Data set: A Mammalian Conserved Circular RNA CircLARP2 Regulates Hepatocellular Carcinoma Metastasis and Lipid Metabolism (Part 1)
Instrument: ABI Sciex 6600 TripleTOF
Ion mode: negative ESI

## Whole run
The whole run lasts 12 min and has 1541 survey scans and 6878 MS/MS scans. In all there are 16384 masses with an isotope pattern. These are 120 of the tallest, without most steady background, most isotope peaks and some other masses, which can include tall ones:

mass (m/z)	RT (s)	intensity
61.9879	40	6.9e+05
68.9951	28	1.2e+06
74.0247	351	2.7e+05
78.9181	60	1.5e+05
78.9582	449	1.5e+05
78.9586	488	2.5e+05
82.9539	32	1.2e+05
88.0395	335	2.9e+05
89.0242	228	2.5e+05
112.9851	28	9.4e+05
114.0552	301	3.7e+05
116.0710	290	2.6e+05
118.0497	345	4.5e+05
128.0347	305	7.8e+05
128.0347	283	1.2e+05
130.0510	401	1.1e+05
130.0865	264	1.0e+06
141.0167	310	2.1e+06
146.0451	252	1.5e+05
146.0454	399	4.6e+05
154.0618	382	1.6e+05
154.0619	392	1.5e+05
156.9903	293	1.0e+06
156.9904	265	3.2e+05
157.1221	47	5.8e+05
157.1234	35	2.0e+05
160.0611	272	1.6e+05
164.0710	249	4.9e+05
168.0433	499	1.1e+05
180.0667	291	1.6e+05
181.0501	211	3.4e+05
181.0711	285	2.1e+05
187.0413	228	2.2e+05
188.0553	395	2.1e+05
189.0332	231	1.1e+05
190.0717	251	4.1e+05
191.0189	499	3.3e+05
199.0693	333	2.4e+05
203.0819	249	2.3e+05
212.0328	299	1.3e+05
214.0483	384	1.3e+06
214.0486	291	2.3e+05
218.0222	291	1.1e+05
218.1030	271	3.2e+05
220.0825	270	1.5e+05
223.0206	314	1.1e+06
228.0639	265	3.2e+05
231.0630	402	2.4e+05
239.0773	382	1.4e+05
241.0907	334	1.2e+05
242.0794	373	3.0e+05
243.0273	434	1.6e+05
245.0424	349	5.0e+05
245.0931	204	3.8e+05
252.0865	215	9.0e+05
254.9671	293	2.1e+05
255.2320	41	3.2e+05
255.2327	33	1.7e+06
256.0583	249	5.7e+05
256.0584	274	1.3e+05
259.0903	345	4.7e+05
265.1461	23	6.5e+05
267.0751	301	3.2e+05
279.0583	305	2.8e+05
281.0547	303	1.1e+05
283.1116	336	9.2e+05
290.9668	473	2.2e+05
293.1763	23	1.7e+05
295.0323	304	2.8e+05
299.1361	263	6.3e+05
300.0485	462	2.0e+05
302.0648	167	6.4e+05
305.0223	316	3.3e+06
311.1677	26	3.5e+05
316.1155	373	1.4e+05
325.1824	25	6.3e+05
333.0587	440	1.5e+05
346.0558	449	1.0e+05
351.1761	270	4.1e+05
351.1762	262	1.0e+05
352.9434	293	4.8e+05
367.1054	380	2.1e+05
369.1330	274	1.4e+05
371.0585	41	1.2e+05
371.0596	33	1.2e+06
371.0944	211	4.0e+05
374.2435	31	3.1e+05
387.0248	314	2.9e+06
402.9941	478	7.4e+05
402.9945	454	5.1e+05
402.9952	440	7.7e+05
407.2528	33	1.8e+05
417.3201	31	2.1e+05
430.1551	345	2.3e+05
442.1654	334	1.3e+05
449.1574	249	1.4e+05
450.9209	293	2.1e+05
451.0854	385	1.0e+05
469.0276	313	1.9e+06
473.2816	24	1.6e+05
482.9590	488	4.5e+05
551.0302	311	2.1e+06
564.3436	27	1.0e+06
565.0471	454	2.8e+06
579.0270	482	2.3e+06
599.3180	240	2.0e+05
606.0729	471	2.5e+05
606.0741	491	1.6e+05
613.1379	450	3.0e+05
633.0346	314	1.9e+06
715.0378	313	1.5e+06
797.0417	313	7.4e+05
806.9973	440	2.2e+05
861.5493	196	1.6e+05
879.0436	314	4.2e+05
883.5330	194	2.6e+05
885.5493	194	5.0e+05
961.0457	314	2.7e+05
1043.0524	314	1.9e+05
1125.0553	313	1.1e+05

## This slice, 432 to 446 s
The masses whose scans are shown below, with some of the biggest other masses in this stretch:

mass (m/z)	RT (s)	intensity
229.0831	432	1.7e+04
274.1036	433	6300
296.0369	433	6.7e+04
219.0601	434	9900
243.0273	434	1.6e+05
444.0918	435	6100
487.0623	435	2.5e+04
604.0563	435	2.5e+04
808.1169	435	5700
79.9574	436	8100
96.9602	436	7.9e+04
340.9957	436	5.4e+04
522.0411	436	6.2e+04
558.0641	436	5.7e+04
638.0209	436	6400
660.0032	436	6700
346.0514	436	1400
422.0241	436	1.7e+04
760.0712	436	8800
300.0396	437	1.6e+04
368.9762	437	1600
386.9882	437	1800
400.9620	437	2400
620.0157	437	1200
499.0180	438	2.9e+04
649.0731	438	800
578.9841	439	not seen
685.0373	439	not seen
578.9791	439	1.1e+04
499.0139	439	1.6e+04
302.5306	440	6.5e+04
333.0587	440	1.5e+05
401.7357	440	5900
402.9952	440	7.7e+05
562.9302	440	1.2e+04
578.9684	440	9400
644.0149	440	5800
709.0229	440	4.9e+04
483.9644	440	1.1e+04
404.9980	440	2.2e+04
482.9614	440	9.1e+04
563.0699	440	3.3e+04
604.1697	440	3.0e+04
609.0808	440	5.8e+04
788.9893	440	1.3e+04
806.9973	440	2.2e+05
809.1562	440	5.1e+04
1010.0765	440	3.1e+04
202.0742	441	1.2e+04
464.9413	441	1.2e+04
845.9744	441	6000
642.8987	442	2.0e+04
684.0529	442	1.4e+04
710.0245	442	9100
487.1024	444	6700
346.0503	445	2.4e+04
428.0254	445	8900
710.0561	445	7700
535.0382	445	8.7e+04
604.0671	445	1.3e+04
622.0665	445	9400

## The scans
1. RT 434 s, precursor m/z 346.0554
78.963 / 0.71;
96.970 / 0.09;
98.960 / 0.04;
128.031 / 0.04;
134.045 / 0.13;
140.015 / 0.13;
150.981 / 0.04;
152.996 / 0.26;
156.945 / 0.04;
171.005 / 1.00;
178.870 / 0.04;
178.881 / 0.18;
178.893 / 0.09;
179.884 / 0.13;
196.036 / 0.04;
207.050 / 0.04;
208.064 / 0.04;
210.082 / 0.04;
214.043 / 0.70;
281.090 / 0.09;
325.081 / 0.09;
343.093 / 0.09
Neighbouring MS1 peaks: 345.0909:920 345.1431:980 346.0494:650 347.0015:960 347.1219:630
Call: Best ion formula, uncertain: C9H17NO11P-.

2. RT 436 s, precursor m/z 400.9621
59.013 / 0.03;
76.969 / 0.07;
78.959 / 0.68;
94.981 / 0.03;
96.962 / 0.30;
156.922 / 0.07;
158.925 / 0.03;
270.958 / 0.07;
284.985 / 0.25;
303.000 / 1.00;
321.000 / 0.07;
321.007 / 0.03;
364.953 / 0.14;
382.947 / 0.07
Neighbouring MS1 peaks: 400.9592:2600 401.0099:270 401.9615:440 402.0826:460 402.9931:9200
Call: C9H11N2O10P2S-; most likely C9H12N2O10P2S as [M-H]-. No structure assigned.
Fragment ions:
m/z 76.969 CHO2S-
m/z 78.959 O3P-
m/z 382.947 C9H9N2O9P2S- (loss of H2O)
Chance of each structure for C9H12N2O10P2S [M-H]-:
0.13 O=P(O)(O)C(Cc1cnc2ccccn12)(OS(=O)(=O)O)P(=O)(O)O (in silico)
0.87 none of these

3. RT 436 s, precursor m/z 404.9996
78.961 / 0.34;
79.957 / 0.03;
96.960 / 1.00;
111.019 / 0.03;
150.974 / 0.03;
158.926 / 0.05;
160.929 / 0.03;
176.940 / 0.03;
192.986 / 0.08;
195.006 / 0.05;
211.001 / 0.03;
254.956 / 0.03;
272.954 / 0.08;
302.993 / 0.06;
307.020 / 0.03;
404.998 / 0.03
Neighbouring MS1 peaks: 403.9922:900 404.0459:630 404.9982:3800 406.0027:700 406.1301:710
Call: Reads as inorganic or metal-containing ion.

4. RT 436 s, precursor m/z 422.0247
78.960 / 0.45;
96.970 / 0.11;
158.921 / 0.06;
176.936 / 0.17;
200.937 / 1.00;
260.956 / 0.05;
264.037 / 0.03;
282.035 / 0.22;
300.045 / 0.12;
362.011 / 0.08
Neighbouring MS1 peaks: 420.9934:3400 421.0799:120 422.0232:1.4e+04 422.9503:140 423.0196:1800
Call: C10H18NO13P2-; most likely C10H19NO13P2 as [M-H]-. No structure assigned.
Fragment ions:
m/z 78.960 O3P-
m/z 96.970 H2O4P-
m/z 200.937 C2H3O7P2-
m/z 260.956 C4H7O9P2-

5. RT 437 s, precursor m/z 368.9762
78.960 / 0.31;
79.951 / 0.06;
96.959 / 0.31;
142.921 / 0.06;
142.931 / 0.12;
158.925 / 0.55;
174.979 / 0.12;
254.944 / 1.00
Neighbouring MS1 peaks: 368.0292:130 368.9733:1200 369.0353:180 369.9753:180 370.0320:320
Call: Reads as inorganic or metal-containing ion.

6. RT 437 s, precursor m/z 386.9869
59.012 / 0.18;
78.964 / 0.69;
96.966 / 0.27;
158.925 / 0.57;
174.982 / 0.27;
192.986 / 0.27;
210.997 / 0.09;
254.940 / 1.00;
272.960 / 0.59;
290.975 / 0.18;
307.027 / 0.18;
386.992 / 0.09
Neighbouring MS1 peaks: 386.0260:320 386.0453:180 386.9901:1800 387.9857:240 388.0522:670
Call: Reads as inorganic or metal-containing ion.

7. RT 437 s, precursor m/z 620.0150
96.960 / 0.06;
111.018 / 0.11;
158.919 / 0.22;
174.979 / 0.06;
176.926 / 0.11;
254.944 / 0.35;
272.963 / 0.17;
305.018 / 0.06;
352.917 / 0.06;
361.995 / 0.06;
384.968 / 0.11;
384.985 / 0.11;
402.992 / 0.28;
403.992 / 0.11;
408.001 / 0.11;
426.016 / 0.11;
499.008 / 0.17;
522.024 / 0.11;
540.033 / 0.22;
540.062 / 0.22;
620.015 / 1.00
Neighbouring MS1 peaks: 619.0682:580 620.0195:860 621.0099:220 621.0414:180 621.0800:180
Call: Best ion formula, uncertain: C15H20N5O16P2S-. This ion alone may not settle the call.
Fragment ions:
m/z 522.024 C11H18N5O15P2- (loss of C4H2OS)
m/z 620.015 precursor

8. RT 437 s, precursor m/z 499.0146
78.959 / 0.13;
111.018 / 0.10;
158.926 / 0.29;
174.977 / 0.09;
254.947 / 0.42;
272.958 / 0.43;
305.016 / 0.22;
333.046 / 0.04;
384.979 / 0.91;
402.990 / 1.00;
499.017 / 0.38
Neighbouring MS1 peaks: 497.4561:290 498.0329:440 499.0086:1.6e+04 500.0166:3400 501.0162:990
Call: Reads as inorganic or metal-containing ion.

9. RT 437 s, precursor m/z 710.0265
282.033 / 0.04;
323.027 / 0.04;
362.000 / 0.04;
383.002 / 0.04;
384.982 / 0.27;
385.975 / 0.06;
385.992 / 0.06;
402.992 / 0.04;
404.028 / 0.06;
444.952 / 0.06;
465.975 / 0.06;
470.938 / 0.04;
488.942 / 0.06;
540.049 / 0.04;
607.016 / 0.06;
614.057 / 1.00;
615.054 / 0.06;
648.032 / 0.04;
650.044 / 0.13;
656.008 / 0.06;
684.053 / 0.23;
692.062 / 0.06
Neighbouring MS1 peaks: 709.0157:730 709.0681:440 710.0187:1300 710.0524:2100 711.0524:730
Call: Best ion formula, uncertain: C18H24N4O20P3-. The selected precursor is its M+1 isotope peak.

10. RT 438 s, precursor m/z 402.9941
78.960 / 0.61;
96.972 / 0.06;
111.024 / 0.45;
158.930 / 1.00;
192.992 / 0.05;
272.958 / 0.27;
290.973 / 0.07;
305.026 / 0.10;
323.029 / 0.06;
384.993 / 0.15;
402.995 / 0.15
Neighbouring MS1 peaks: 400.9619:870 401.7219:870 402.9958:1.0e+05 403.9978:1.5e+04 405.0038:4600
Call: Neutral formula C9H14N2O12P2 ([M-H]-); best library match Uridine 5'-diphosphate, SMILES O=c1ccn(C2OC(COP(=O)(O)OP(=O)(O)O)C(O)C2O)c(=O)[nH]1.
Fragment ions:
m/z 78.960 O3P- metaphosphate
m/z 272.958 C5H7O9P2-
m/z 323.029 C9H12N2O9P- (loss of HPO3)
m/z 402.995 precursor

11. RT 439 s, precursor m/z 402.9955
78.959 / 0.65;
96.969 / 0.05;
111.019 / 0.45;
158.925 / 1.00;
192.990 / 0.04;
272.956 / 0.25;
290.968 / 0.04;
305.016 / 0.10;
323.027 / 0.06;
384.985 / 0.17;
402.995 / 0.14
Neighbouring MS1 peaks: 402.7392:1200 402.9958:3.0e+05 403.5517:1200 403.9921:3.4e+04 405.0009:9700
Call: Putatively Uridine 5'-diphosphate (C9H14N2O12P2, [M-H]-): O=c1ccn(C2OC(COP(=O)(O)OP(=O)(O)O)C(O)C2O)c(=O)[nH]1.
Fragment ions:
m/z 78.959 O3P- metaphosphate
m/z 96.969 H2O4P- dihydrogen phosphate
m/z 111.019 C4H3N2O2-
m/z 192.990 C5H6O6P-
m/z 305.016 C9H10N2O8P- (loss of H3PO4)
m/z 323.027 C9H12N2O9P- (loss of HPO3)
m/z 384.985 C9H11N2O11P2- (loss of H2O)
m/z 402.995 precursor

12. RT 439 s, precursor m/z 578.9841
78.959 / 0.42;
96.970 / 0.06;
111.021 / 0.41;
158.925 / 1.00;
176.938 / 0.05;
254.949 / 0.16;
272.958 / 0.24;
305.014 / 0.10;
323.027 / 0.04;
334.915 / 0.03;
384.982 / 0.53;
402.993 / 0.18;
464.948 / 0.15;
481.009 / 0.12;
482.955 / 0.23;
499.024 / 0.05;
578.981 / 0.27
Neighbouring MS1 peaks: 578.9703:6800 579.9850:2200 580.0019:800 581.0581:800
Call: Reads as inorganic or metal-containing ion.

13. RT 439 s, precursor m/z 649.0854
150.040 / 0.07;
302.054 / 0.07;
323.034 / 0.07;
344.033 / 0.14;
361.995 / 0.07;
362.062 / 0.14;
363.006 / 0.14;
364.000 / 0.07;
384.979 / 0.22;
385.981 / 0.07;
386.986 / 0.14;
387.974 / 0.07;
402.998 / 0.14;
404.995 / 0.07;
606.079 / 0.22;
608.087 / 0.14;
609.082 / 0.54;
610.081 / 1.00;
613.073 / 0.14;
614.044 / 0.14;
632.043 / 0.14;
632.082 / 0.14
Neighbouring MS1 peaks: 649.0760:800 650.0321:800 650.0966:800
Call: Mass differences fit H2O + NH3 to 614.044, HNCO to 606.079. No formula scored well. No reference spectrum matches.

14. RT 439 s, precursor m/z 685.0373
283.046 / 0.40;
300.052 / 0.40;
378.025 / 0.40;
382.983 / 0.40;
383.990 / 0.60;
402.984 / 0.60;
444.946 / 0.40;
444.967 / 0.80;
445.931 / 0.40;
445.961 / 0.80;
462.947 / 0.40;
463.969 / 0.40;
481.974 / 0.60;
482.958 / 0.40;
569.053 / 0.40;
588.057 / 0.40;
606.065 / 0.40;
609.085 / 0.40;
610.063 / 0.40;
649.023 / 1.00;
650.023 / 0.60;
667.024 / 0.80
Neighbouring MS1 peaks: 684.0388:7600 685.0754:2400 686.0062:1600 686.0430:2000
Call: Mass differences fit H2O to 667.024. No formula scored well. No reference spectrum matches.

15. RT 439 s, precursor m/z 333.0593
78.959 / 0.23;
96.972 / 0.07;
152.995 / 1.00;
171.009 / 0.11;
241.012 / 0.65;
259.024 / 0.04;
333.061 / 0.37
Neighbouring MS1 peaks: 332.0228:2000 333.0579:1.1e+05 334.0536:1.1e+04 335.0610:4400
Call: C9H18O11P-; most likely C9H19O11P as [M-H]-. No structure assigned.
Fragment ions:
m/z 78.959 O3P-
m/z 152.995 C3H6O5P-
m/z 241.012 C6H10O8P- (loss of C3H8O3)
m/z 333.061 precursor
Chance of each structure for C9H19O11P [M-H]-:
0.49 Glycerylphosphoinositol, O=P(O)(OCC(O)CO)OC1C(O)C(O)C(O)C(O)C1O
0.07 O=P(O)(OCC(O)CO)OC1OC(CO)C(O)C(O)C1O
0.03 O=P(O)(OC(CO)CO)OC1C(O)C(O)C(O)C(O)C1O (in silico)
0.41 none of these

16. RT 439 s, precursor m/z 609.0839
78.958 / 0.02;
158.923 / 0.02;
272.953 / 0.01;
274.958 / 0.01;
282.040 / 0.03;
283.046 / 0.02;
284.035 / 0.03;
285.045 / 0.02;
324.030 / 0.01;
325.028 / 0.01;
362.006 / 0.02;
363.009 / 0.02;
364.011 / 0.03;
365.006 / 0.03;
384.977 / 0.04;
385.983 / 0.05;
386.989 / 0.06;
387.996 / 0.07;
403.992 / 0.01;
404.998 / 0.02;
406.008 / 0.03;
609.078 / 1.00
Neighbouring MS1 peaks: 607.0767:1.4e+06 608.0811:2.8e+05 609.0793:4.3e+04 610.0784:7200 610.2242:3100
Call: Mass differences fit C8H13NO5 to 406.008. No formula scored well. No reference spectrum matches.

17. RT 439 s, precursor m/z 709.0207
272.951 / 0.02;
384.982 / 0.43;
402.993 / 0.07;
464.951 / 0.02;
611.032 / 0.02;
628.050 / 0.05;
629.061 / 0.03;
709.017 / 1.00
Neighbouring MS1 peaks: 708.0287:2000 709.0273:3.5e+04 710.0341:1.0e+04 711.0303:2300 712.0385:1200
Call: C18H24N4O20P3-; most likely C18H25N4O20P3 as [M-H]-. No structure assigned.
Chance of each structure for C18H25N4O20P3 [M-H]-:
0.28 O=c1ccn(C2OC(COP(=O)(O)OP(=O)(O)OP(=O)(O)OCC3OC(n4ccc(=O)[nH]c4=O)C(O)C3O)C(O)C2O)c(=O)[nH]1
0.15 O=c1ccn(C2OC(COP(=O)(O)OC3C(COP(=O)(O)O)OC(n4ccc(=O)[nH]c4=O)C3O)C(OP(=O)(O)O)C2O)c(=O)[nH]1
0.10 O=c1ccn(C2OC(COP(=O)(OCC3OC(n4ccc(=O)[nH]c4=O)C(O)C3O)OP(=O)(O)OP(=O)(O)O)C(O)C2O)c(=O)[nH]1
0.06 O=c1ccn(C2OC(COP(=O)(O)OC3C(CO)OC(n4ccc(=O)[nH]c4=O)C3OP(=O)(O)OP(=O)(O)O)C(O)C2O)c(=O)[nH]1
0.04 O=c1ccn(C2OC(COP(=O)(O)OP(=O)(O)OC3C(COP(=O)(O)O)OC(n4ccc(=O)[nH]c4=O)C3O)C(O)C2O)c(=O)[nH]1 (in silico)
0.37 none of these

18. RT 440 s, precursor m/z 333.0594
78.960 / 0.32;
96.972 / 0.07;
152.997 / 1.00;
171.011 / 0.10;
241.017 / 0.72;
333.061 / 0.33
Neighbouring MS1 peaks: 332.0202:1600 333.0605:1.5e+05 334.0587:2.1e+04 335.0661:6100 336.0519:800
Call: C9H18O11P-; most likely C9H19O11P as [M-H]-. No structure assigned. Likely class: Glycerophospholipids.
Fragment ions:
m/z 78.960 O3P-
m/z 152.997 C3H6O5P-
m/z 333.061 precursor
Chance of each structure for C9H19O11P [M-H]-:
0.49 Glycerylphosphoinositol, O=P(O)(OCC(O)CO)OC1C(O)C(O)C(O)C(O)C1O
0.07 O=P(O)(OCC(O)CO)OC1OC(CO)C(O)C(O)C1O
0.03 O=P(O)(OC(CO)CO)OC1C(O)C(O)C(O)C(O)C1O (in silico)
0.41 none of these

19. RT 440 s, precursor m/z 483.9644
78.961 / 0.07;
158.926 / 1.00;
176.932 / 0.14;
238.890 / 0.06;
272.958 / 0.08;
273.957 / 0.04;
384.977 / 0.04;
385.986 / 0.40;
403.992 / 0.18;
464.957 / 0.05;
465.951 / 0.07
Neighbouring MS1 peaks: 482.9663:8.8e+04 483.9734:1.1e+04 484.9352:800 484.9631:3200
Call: Reads as inorganic or metal-containing ion.

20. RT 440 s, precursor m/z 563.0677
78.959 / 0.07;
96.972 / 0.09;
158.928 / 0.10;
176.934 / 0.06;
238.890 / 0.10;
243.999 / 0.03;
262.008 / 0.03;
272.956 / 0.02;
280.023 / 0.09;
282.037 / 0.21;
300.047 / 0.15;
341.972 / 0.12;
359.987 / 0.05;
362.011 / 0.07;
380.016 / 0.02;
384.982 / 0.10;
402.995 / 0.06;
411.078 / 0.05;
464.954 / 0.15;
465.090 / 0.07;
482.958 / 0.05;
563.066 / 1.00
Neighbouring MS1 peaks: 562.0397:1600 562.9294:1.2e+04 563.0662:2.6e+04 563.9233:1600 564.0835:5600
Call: C16H25N2O16P2-; most likely C16H26N2O16P2 as [M-H]-. No structure assigned.
Fragment ions:
m/z 78.959 O3P-
m/z 282.037 C8H13NO8P-
m/z 300.047 C8H15NO9P-
m/z 359.987 C8H12NO11P2-
m/z 362.011 C8H13NO13P-
m/z 465.090 C16H22N2O12P- (loss of H3PO4)
m/z 563.066 precursor

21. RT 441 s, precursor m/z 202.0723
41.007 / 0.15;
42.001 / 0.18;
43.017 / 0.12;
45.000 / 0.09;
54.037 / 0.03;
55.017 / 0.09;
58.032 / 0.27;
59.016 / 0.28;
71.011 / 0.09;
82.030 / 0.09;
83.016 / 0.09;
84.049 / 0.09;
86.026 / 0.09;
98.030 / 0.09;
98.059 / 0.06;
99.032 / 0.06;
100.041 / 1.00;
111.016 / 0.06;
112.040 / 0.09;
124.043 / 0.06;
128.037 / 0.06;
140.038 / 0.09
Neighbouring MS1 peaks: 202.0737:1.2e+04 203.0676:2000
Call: C8H12NO5-; most likely C8H13NO5 as [M-H]-. No structure assigned.
Fragment ions:
m/z 43.017 C2H3O-
m/z 55.017 C3H3O-
m/z 82.030 C4H4NO-
m/z 86.026 C3H4NO2-
m/z 100.041 C4H6NO2-
m/z 112.040 C5H6NO2- (loss of C3H6O3)

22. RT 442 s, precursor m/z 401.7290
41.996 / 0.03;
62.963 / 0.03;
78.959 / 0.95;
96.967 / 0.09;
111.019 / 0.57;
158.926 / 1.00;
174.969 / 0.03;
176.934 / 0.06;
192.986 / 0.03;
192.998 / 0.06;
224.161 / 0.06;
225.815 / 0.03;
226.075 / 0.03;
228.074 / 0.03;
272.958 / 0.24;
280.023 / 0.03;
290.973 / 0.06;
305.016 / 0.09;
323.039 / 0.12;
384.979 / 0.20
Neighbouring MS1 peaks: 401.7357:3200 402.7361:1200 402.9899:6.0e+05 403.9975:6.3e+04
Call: Reads as inorganic or metal-containing ion.

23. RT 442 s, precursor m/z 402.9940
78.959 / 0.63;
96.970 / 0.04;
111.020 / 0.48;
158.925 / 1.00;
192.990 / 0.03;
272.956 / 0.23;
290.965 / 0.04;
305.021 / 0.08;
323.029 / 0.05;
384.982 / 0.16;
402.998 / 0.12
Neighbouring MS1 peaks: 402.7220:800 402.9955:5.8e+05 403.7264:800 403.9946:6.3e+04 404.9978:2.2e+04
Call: Putatively Uridine 5'-diphosphate (C9H14N2O12P2, [M-H]-): O=c1ccn(C2OC(COP(=O)(O)OP(=O)(O)O)C(O)C2O)c(=O)[nH]1.
Fragment ions:
m/z 78.959 O3P- metaphosphate
m/z 96.970 H2O4P- dihydrogen phosphate
m/z 192.990 C5H6O6P-
m/z 305.021 C9H10N2O8P- (loss of H3PO4)
m/z 323.029 C9H12N2O9P- (loss of HPO3)
m/z 384.982 C9H11N2O11P2- (loss of H2O)
m/z 402.998 precursor

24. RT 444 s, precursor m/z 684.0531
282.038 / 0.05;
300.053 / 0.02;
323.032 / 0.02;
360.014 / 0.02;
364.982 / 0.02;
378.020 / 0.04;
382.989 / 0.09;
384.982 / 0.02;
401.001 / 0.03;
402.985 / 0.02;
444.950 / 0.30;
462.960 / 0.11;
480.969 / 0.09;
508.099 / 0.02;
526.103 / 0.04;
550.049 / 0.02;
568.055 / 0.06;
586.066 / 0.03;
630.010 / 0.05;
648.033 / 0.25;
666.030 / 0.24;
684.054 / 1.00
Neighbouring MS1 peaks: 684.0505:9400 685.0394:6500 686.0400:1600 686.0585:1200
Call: Mass differences fit 2 H2O to 648.033, C8H13NO5 to 480.969. No formula scored well. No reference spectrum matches.

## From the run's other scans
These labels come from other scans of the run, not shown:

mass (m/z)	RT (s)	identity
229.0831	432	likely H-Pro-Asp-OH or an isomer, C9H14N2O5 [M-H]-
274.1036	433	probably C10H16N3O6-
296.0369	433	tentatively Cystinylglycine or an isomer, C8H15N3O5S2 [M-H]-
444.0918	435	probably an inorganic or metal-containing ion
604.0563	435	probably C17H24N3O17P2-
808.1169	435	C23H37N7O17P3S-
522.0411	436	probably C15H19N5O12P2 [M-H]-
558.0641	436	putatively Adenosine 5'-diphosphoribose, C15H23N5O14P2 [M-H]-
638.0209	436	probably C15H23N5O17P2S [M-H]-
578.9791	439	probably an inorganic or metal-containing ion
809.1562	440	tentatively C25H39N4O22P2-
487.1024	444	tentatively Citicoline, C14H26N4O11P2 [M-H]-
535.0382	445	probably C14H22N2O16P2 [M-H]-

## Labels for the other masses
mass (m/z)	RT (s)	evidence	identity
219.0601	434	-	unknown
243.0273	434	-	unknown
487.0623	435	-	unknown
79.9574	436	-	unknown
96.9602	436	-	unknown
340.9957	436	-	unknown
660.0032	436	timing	probably [M+Na-2H]- of the molecule that gives 638.0209 (C15H23N5O17P2S)
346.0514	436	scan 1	tentatively C9H17NO11P-
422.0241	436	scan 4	probably C10H19NO13P2 [M-H]-
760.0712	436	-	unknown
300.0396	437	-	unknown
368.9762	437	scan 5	probably an inorganic or metal-containing ion
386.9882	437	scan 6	probably an inorganic or metal-containing ion
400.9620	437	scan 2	probably C9H12N2O10P2S [M-H]-
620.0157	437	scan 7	tentatively C15H20N5O16P2S-
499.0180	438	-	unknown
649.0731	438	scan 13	unknown
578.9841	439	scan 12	probably an inorganic or metal-containing ion (not in the survey scan, so doubtful)
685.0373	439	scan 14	unknown
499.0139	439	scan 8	probably an inorganic or metal-containing ion
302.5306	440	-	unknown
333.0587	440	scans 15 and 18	probably C9H19O11P [M-H]-
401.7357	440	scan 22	probably an inorganic or metal-containing ion
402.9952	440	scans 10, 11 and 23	putatively Uridine 5'-diphosphate, C9H14N2O12P2 [M-H]-
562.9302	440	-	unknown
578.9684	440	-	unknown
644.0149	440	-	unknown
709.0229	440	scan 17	probably C18H25N4O20P3 [M-H]-
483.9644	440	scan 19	probably an inorganic or metal-containing ion
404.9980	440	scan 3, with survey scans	probably an isotope peak of 402.9952
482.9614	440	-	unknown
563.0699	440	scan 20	probably C16H26N2O16P2 [M-H]-
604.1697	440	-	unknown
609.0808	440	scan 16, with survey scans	probably an isotope peak of 606.0723
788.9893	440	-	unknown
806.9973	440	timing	probably [2M-H]- of the molecule that gives 402.9952 (putatively Uridine 5'-diphosphate)
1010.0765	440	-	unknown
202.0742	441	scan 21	probably C8H13NO5 [M-H]-
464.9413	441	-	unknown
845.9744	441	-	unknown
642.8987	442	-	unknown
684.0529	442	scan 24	unknown
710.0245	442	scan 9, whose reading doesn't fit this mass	unknown
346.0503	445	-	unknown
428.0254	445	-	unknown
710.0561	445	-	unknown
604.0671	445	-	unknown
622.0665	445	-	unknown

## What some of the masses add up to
- At 436 s, 2 masses probably come from one molecule, C15H23N5O17P2S: 638.0209 [M-H]- and 660.0032 [M+Na-2H]-.
- At 440 s, 2 masses probably come from one molecule, putatively Uridine 5'-diphosphate (C9H14N2O12P2): 402.9952 [M-H]- and 806.9973 [2M-H]-.